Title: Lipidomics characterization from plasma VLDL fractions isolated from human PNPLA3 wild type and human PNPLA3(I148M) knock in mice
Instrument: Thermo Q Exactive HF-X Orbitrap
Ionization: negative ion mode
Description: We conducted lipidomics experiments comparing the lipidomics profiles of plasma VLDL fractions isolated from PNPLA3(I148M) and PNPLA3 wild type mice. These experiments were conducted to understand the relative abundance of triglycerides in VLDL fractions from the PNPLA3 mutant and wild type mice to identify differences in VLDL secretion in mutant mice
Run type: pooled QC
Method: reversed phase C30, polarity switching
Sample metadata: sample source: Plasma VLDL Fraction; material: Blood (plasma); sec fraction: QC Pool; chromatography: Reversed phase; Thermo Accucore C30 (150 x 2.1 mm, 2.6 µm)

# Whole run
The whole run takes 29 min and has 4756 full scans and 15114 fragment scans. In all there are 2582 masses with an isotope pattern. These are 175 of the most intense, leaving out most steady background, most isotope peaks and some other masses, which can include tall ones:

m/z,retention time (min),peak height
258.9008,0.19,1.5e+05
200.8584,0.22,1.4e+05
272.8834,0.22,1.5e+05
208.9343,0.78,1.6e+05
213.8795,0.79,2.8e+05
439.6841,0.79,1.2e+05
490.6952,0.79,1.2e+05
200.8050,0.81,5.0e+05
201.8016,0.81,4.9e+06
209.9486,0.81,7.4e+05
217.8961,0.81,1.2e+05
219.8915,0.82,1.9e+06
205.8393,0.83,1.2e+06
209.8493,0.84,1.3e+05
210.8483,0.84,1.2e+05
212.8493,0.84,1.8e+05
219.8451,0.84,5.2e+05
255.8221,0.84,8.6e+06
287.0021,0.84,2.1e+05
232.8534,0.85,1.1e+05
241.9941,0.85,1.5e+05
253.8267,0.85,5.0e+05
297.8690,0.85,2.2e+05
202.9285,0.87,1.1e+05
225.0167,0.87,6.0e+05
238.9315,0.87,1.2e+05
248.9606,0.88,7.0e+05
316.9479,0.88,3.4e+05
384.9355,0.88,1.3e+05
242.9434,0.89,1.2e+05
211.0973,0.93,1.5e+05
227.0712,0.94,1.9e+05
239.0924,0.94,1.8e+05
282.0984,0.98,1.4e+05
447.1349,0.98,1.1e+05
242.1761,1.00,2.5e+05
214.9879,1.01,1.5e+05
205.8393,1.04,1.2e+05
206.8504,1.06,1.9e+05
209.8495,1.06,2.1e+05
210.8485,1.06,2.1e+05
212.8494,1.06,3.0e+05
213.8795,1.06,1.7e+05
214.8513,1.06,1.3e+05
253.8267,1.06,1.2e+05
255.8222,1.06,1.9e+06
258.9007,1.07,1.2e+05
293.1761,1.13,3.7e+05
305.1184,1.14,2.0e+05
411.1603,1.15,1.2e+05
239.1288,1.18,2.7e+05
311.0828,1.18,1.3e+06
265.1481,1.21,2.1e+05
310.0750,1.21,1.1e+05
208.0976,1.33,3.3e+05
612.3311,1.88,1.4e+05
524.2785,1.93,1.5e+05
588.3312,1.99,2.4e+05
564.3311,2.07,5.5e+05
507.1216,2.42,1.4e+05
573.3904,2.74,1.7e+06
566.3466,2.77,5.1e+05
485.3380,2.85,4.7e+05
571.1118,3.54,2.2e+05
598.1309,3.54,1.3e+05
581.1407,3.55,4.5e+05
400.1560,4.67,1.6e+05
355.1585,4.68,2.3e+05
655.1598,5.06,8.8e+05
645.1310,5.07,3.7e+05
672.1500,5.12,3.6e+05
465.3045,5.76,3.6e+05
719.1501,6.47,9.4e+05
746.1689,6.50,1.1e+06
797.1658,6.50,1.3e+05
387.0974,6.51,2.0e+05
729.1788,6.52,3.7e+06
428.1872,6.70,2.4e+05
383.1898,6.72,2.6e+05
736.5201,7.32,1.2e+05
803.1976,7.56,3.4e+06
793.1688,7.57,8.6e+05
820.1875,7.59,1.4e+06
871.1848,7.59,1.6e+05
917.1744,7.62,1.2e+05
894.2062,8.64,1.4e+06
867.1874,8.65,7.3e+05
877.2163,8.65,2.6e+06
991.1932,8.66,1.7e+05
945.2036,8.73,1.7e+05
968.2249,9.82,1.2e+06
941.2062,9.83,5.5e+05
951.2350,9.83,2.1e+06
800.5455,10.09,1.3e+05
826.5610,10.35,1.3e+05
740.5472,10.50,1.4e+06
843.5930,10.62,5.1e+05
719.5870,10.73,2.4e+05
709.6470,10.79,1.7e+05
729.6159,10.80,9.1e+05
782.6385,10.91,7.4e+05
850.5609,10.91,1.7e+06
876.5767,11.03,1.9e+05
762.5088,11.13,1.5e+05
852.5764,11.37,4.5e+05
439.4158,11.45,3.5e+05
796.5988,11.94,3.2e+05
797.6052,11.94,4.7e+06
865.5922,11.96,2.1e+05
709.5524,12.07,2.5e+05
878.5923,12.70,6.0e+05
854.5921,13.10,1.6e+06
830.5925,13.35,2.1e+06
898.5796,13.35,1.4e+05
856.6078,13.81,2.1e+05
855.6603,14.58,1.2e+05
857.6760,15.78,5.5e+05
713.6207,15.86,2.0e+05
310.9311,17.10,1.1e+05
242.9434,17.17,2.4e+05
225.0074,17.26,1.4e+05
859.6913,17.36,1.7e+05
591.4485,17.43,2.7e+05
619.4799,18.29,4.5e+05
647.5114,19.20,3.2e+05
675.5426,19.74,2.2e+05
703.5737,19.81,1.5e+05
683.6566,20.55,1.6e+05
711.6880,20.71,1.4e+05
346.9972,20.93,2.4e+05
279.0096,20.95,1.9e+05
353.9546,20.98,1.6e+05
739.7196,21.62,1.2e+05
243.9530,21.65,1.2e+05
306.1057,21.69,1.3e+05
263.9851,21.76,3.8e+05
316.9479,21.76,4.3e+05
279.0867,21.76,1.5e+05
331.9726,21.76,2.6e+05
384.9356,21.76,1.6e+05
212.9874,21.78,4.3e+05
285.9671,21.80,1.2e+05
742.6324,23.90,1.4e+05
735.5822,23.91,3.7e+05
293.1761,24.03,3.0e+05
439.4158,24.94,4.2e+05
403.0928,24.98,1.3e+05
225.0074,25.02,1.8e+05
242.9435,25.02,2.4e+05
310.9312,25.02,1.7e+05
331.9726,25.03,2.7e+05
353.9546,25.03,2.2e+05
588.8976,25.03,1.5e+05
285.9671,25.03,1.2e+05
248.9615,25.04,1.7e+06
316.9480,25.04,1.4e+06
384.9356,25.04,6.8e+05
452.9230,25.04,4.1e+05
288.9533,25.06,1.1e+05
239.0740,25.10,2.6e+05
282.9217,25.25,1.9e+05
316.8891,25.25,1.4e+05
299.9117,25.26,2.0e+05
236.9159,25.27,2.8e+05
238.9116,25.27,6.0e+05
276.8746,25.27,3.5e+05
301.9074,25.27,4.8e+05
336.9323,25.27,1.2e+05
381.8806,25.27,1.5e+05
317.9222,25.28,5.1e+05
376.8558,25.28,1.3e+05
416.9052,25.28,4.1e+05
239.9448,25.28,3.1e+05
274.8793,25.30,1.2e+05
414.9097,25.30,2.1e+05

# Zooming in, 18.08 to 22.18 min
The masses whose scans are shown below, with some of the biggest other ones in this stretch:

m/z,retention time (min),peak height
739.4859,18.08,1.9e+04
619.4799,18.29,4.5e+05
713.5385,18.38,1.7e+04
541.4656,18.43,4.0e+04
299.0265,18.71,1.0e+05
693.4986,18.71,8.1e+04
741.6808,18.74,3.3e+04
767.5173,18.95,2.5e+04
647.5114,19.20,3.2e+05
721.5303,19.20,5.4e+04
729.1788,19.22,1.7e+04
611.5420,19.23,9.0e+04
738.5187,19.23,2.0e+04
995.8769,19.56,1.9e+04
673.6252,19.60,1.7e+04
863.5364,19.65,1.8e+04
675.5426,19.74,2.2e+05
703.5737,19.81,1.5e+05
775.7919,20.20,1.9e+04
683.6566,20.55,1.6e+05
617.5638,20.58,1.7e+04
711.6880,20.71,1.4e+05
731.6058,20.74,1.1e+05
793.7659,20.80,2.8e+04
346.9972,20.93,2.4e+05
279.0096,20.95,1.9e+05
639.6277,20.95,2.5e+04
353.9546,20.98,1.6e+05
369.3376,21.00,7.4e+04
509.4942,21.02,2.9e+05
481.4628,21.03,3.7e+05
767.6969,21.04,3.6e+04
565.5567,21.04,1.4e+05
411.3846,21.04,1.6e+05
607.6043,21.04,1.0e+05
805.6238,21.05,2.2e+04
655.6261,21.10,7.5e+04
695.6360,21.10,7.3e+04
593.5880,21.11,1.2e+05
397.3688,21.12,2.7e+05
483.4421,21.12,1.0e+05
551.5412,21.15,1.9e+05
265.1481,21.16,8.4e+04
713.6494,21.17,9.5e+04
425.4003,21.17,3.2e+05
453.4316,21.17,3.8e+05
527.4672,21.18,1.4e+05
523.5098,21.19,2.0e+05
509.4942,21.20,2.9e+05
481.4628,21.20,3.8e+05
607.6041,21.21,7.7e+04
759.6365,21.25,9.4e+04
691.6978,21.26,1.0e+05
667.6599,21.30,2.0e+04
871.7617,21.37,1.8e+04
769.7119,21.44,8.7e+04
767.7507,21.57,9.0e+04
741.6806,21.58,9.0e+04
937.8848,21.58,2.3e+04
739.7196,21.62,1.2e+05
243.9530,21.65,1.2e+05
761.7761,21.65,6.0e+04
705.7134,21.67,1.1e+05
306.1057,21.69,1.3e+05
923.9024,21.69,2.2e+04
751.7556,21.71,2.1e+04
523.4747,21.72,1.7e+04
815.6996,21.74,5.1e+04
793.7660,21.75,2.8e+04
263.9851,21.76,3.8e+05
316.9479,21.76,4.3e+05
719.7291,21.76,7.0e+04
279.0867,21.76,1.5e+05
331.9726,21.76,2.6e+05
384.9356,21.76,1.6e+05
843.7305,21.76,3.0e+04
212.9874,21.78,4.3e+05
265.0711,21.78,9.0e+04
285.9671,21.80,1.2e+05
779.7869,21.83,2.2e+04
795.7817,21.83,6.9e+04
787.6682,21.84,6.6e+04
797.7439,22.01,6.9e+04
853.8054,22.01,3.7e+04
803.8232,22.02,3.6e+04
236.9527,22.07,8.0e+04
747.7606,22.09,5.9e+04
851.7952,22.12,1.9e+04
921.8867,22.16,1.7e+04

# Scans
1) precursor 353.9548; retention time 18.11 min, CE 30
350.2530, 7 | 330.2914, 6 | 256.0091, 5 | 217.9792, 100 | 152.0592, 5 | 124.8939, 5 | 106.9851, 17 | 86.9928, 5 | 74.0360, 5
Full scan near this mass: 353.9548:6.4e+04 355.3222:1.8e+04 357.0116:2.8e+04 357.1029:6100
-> Likely inorganic or metal-containing ion. This scan alone may not settle the call. (p = 0.78)

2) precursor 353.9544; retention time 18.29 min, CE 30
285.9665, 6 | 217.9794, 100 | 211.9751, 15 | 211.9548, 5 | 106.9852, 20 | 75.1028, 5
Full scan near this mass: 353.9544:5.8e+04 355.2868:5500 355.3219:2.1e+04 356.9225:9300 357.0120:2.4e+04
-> Likely inorganic or metal-containing ion. (p = 0.80)

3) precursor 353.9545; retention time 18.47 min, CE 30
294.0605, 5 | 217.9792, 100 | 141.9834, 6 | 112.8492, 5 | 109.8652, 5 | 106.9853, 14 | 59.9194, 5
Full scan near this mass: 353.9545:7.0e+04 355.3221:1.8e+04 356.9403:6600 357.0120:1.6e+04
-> Likely inorganic or metal-containing ion. (p = 0.65)

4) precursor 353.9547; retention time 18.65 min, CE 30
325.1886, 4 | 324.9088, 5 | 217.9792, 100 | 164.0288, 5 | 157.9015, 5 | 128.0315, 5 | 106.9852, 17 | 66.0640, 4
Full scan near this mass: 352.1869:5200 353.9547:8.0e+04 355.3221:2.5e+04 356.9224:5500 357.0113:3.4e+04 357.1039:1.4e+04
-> Likely inorganic or metal-containing ion. (p = 0.65)

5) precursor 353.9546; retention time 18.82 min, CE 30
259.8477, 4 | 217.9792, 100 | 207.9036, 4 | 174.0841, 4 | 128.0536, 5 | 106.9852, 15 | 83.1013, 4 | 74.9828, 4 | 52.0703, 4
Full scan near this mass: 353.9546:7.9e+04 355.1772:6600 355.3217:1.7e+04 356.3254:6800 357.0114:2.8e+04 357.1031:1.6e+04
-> Likely inorganic or metal-containing ion. (p = 0.65)

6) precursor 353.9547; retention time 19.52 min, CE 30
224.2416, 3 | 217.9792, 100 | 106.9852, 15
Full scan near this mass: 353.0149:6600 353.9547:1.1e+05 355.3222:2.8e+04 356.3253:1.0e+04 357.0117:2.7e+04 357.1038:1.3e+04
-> Likely inorganic or metal-containing ion. (p = 0.65)

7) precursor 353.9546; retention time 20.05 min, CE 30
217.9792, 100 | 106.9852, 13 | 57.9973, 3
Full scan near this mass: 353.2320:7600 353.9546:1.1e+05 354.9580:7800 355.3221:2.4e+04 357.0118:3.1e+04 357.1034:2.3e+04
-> Likely inorganic or metal-containing ion. (p = 0.65)

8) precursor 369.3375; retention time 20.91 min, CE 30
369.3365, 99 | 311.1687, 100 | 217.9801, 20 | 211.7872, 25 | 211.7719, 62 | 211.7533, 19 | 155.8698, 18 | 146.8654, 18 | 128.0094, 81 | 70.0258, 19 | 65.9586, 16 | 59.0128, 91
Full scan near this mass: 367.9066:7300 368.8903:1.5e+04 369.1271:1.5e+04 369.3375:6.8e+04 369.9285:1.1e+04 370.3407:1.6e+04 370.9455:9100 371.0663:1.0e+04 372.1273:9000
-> Best ion formula, uncertain: C23H45O3-. Some main peaks are unassigned, so the spectrum may be mixed.

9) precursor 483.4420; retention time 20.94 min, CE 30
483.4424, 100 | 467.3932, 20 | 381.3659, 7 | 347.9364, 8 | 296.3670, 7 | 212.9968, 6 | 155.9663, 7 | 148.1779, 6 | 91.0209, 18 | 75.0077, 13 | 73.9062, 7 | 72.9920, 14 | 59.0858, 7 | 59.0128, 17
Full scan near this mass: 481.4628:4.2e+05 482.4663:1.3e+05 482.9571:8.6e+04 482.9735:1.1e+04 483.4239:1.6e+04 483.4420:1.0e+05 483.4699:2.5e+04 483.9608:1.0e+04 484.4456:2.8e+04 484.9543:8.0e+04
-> Best ion formula, uncertain: C30H59O4-. The spectrum may be mixed.

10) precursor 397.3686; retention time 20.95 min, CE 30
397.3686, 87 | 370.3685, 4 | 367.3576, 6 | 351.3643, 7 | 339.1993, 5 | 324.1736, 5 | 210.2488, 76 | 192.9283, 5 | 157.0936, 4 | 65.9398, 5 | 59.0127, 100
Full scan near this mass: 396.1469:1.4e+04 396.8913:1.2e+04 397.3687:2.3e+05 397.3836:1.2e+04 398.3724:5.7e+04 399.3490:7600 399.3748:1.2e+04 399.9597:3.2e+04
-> Composition C25H49O3-; not identified further.

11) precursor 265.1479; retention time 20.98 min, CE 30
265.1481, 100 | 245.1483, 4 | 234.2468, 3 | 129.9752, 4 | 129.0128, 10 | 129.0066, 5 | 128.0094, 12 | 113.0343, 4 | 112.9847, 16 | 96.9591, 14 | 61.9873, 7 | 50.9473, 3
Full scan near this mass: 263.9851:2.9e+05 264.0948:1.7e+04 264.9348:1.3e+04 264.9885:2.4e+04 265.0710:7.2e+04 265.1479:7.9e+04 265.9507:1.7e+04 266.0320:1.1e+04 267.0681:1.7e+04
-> Composition C12H25O4S-; not identified further. The spectrum may be mixed.

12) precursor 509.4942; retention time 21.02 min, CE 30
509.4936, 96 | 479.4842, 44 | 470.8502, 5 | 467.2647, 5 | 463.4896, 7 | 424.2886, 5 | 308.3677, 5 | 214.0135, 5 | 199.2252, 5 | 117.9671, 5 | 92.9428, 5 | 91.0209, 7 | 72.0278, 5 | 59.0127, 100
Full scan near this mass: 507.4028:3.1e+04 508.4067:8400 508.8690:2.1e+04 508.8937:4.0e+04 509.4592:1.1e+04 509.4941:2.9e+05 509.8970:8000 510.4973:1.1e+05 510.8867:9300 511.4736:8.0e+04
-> Best ion formula, uncertain: C33H65O3-. (p = 0.79).
Assigned peaks:
- m/z 509.4936 precursor
- m/z 59.0127 C2H3O2-

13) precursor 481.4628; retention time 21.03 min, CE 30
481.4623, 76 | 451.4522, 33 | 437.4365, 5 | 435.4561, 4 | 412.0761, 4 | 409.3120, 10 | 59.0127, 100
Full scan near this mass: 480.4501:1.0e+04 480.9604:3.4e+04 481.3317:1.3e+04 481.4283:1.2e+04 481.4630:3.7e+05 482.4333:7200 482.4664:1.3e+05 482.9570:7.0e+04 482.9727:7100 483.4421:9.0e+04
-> Composition C31H61O3-; not identified further.

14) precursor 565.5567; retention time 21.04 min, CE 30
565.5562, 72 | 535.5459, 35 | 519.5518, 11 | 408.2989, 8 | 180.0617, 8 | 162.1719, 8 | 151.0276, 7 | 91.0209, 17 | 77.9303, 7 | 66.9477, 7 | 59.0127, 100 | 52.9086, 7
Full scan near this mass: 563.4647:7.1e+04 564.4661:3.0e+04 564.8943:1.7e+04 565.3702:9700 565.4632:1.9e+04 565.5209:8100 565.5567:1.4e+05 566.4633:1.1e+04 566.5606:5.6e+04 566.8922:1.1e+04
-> Precursor loses CH2O to 535.5459.

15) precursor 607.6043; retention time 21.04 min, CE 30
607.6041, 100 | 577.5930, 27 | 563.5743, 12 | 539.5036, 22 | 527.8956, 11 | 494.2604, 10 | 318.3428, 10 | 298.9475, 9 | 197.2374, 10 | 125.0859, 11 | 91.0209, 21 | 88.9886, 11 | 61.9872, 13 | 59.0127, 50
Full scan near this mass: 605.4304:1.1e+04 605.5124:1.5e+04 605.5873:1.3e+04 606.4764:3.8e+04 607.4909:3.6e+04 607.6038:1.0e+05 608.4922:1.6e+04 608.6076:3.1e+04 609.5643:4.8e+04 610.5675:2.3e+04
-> Best ion formula, uncertain: C40H79O3-.

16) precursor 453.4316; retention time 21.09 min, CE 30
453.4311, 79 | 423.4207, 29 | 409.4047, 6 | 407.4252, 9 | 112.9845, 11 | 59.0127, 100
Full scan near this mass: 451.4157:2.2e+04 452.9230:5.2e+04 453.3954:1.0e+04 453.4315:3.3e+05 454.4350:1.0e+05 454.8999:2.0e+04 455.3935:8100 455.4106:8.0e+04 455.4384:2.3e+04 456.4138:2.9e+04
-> Composition C29H57O3-; not identified further.

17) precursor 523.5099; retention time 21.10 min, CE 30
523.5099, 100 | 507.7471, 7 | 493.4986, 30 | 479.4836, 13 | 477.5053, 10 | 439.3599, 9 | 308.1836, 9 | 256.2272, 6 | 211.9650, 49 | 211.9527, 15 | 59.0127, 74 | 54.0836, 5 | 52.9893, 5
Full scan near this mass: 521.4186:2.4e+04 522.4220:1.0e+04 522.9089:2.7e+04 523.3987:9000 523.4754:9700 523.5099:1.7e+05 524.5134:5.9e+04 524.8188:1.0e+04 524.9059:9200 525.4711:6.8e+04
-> Best ion formula, uncertain: C34H67O3-. (p = 0.69).
Assigned peaks:
- m/z 523.5099 precursor
- m/z 493.4986 C33H65O2- (loss of CH2O)
- m/z 479.4836 C32H63O2- (loss of C2H4O)
- m/z 59.0127 C2H3O2-

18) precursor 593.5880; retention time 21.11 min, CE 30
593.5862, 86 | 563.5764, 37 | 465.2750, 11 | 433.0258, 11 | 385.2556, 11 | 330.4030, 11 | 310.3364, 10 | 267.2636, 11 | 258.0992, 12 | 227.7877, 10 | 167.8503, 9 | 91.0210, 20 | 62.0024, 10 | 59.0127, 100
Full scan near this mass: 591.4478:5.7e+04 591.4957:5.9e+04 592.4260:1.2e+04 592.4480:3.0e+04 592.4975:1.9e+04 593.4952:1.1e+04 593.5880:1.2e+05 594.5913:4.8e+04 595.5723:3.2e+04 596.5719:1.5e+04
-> Best ion formula, uncertain: C39H77O3-.

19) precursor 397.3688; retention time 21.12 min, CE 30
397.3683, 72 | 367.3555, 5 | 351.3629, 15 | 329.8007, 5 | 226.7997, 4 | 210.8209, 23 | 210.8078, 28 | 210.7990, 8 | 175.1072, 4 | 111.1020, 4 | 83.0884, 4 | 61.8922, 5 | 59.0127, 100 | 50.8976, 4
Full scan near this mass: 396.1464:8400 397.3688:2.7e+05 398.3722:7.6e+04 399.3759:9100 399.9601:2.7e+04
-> Composition C25H49O3-; not identified further. This scan alone may not settle the call.

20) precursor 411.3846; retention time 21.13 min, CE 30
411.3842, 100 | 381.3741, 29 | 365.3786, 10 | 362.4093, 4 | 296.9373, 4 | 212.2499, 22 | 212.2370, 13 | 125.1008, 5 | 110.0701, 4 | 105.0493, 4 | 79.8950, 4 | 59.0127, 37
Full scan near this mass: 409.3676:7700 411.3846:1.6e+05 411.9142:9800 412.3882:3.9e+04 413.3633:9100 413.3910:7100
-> Composition C26H51O3-; not identified further.

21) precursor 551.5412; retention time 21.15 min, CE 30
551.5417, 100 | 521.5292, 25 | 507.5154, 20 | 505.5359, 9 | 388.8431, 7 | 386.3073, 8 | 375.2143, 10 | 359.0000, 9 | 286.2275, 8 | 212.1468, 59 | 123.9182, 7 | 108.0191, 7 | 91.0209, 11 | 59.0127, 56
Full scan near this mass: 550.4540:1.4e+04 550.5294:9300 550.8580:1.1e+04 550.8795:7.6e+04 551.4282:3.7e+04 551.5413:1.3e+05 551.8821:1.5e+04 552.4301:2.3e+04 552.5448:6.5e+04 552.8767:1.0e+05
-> Composition C36H71O3-; not identified further. This scan alone may not settle the call.

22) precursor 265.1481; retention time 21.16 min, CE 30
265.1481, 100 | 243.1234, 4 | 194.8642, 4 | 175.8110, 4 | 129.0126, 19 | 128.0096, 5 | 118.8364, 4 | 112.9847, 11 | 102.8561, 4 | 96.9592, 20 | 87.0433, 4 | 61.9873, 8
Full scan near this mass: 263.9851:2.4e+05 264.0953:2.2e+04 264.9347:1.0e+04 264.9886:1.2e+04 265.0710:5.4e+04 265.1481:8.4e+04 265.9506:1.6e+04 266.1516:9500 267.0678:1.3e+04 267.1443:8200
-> Composition C12H25O4S-; not identified further.

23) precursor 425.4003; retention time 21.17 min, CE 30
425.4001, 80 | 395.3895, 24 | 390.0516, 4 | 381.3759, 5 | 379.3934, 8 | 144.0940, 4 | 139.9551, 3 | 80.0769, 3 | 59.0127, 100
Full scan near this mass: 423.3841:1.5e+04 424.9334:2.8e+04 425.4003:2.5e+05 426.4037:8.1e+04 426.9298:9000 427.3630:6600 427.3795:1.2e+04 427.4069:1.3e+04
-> Composition C27H53O3-; not identified further.

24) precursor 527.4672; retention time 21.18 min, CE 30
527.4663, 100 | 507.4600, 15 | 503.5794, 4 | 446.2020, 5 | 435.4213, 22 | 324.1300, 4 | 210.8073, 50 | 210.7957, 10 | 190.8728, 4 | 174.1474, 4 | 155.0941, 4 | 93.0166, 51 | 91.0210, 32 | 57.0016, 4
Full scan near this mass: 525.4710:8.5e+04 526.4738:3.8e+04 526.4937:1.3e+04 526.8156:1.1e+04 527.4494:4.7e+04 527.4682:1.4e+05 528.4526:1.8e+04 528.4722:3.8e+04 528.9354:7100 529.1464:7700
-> Best ion formula, uncertain: C32H63O5-. This ion alone may not settle the call. Some main peaks are unassigned, so the spectrum may be mixed.

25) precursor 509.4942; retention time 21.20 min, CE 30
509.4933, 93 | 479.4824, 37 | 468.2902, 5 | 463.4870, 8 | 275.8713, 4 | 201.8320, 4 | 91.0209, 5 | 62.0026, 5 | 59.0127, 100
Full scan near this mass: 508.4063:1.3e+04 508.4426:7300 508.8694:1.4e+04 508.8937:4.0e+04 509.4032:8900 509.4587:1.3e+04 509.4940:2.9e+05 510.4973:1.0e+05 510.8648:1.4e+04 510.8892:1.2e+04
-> Best ion formula, uncertain: C33H65O3-.

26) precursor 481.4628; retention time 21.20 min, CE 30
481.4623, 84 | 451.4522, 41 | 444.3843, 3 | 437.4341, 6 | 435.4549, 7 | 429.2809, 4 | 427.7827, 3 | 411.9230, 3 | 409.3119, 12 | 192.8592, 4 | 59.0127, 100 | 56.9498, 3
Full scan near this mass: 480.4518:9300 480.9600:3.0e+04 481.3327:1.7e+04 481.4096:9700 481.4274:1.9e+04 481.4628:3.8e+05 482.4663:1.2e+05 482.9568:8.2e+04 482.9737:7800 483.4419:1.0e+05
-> Composition C31H61O3-; not identified further.

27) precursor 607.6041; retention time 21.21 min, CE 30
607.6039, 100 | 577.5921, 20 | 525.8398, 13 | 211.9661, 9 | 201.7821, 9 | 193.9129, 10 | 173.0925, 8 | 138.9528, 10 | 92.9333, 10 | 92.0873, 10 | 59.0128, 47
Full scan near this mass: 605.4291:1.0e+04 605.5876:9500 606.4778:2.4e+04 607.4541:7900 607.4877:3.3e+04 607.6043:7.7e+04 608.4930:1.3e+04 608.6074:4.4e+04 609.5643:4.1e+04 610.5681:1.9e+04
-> Likely inorganic or metal-containing ion. (p = 0.65)

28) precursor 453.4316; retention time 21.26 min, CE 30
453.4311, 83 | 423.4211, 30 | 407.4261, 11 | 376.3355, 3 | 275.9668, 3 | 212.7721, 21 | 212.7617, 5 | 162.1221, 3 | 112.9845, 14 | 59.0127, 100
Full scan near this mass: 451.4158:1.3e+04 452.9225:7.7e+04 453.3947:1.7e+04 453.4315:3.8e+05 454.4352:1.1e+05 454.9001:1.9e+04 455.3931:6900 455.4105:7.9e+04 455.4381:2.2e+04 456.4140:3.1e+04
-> Composition C29H57O3-; not identified further.

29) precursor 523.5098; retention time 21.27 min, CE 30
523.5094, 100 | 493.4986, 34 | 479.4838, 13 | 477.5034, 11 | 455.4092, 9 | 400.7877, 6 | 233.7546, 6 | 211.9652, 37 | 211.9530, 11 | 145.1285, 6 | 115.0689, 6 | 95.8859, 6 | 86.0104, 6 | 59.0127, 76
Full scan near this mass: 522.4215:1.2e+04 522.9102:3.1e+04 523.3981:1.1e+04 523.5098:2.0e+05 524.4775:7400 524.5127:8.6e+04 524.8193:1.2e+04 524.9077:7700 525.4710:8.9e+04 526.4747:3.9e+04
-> Best ion formula, uncertain: C34H67O3-.

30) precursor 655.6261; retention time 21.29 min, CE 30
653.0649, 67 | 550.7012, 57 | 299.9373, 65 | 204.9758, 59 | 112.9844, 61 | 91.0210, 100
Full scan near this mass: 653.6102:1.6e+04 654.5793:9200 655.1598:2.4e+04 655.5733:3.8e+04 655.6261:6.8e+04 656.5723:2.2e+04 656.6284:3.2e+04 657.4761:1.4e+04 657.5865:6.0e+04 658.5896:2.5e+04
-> Likely inorganic or metal-containing ion. (p = 0.65)

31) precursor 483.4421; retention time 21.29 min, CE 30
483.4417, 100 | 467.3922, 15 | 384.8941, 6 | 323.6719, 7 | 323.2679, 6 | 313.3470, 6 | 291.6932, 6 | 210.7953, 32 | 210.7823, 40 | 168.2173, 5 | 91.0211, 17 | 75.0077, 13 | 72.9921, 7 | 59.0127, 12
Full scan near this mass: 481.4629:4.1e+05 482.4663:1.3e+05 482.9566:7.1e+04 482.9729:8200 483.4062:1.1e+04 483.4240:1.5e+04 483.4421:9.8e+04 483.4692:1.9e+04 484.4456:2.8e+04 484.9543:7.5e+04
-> Best ion formula, uncertain: C30H59O4-. The spectrum may be mixed.

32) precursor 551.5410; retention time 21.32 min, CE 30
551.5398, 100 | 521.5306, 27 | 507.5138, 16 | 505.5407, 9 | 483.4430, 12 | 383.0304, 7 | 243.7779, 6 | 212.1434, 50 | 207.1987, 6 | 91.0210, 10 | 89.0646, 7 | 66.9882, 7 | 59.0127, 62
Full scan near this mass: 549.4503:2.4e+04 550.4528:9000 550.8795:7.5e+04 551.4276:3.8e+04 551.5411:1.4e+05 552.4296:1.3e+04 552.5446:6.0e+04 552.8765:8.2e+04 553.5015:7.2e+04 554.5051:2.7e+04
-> Composition C36H71O3-; not identified further.

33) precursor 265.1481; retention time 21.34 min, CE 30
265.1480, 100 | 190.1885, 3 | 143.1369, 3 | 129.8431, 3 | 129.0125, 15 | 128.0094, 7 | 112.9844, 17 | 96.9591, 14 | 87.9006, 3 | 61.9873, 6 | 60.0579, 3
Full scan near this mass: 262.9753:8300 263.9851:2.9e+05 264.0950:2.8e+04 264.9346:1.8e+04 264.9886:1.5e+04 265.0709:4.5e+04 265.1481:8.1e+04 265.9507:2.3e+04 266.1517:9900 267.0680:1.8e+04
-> Composition C12H25O4S-; not identified further.

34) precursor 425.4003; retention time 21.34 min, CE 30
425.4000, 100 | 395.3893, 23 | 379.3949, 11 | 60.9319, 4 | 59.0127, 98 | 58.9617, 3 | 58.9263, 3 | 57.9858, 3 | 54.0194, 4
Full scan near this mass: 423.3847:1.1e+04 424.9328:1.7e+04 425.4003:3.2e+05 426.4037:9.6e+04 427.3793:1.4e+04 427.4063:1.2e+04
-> Composition C27H53O3-; not identified further.

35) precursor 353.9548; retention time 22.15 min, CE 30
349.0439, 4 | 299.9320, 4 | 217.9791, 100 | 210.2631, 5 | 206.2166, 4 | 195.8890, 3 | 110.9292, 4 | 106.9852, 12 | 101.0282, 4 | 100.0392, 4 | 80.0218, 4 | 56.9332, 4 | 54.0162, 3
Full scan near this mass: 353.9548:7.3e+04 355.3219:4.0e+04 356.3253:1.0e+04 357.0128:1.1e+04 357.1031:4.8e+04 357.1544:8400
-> Likely inorganic or metal-containing ion. (p = 0.65)

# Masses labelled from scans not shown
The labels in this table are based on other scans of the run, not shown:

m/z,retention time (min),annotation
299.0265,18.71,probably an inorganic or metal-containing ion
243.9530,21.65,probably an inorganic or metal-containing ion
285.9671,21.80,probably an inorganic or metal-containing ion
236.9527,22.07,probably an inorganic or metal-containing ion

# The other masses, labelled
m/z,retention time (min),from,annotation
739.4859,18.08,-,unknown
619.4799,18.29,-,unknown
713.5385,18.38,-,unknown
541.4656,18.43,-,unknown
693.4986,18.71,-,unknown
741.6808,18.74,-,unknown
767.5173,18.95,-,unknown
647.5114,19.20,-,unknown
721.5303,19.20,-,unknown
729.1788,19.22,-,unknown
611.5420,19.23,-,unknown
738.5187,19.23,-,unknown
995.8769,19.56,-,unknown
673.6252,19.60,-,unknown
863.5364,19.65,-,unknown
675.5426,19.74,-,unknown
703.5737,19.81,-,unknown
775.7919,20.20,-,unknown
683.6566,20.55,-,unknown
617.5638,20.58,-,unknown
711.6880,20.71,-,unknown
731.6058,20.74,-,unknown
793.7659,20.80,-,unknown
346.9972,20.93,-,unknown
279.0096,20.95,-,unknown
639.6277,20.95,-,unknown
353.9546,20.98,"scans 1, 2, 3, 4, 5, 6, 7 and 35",probably an inorganic or metal-containing ion
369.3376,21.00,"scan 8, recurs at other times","tentatively C23H45O3- (the spectrum may be mixed) (perhaps background, or a peak's tail)"
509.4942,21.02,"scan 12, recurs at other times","tentatively C33H65O3- (perhaps background, or a peak's tail)"
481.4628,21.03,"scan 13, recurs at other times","probably C31H61O3- (perhaps background, or a peak's tail)"
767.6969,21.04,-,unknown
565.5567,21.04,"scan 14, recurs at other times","unknown (perhaps background, or a peak's tail)"
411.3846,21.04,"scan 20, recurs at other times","probably C26H51O3- (perhaps background, or a peak's tail)"
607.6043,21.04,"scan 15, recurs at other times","tentatively C40H79O3- (perhaps background, or a peak's tail)"
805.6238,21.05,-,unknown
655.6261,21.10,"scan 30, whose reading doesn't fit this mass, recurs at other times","unknown (perhaps background, or a peak's tail)"
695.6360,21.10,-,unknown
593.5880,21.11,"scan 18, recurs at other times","tentatively C39H77O3- (perhaps background, or a peak's tail)"
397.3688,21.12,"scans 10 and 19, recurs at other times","probably C25H49O3- (perhaps background, or a peak's tail)"
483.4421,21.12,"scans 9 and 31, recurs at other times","tentatively C30H59O4- (the spectrum may be mixed) (perhaps background, or a peak's tail)"
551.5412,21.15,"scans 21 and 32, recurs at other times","probably C36H71O3- (perhaps background, or a peak's tail)"
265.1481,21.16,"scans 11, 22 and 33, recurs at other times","probably C12H25O4S- (the spectrum may be mixed) (perhaps background, or a peak's tail)"
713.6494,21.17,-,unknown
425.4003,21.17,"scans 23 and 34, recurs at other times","probably C27H53O3- (perhaps background, or a peak's tail)"
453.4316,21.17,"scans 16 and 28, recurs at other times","probably C29H57O3- (perhaps background, or a peak's tail)"
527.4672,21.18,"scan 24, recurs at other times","tentatively C32H63O5- (the spectrum may be mixed) (perhaps background, or a peak's tail)"
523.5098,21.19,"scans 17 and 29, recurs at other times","tentatively C34H67O3- (perhaps background, or a peak's tail)"
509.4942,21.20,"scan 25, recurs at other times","tentatively C33H65O3- (perhaps background, or a peak's tail)"
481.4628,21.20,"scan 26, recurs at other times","probably C31H61O3- (perhaps background, or a peak's tail)"
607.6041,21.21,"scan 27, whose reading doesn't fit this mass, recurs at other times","unknown (perhaps background, or a peak's tail)"
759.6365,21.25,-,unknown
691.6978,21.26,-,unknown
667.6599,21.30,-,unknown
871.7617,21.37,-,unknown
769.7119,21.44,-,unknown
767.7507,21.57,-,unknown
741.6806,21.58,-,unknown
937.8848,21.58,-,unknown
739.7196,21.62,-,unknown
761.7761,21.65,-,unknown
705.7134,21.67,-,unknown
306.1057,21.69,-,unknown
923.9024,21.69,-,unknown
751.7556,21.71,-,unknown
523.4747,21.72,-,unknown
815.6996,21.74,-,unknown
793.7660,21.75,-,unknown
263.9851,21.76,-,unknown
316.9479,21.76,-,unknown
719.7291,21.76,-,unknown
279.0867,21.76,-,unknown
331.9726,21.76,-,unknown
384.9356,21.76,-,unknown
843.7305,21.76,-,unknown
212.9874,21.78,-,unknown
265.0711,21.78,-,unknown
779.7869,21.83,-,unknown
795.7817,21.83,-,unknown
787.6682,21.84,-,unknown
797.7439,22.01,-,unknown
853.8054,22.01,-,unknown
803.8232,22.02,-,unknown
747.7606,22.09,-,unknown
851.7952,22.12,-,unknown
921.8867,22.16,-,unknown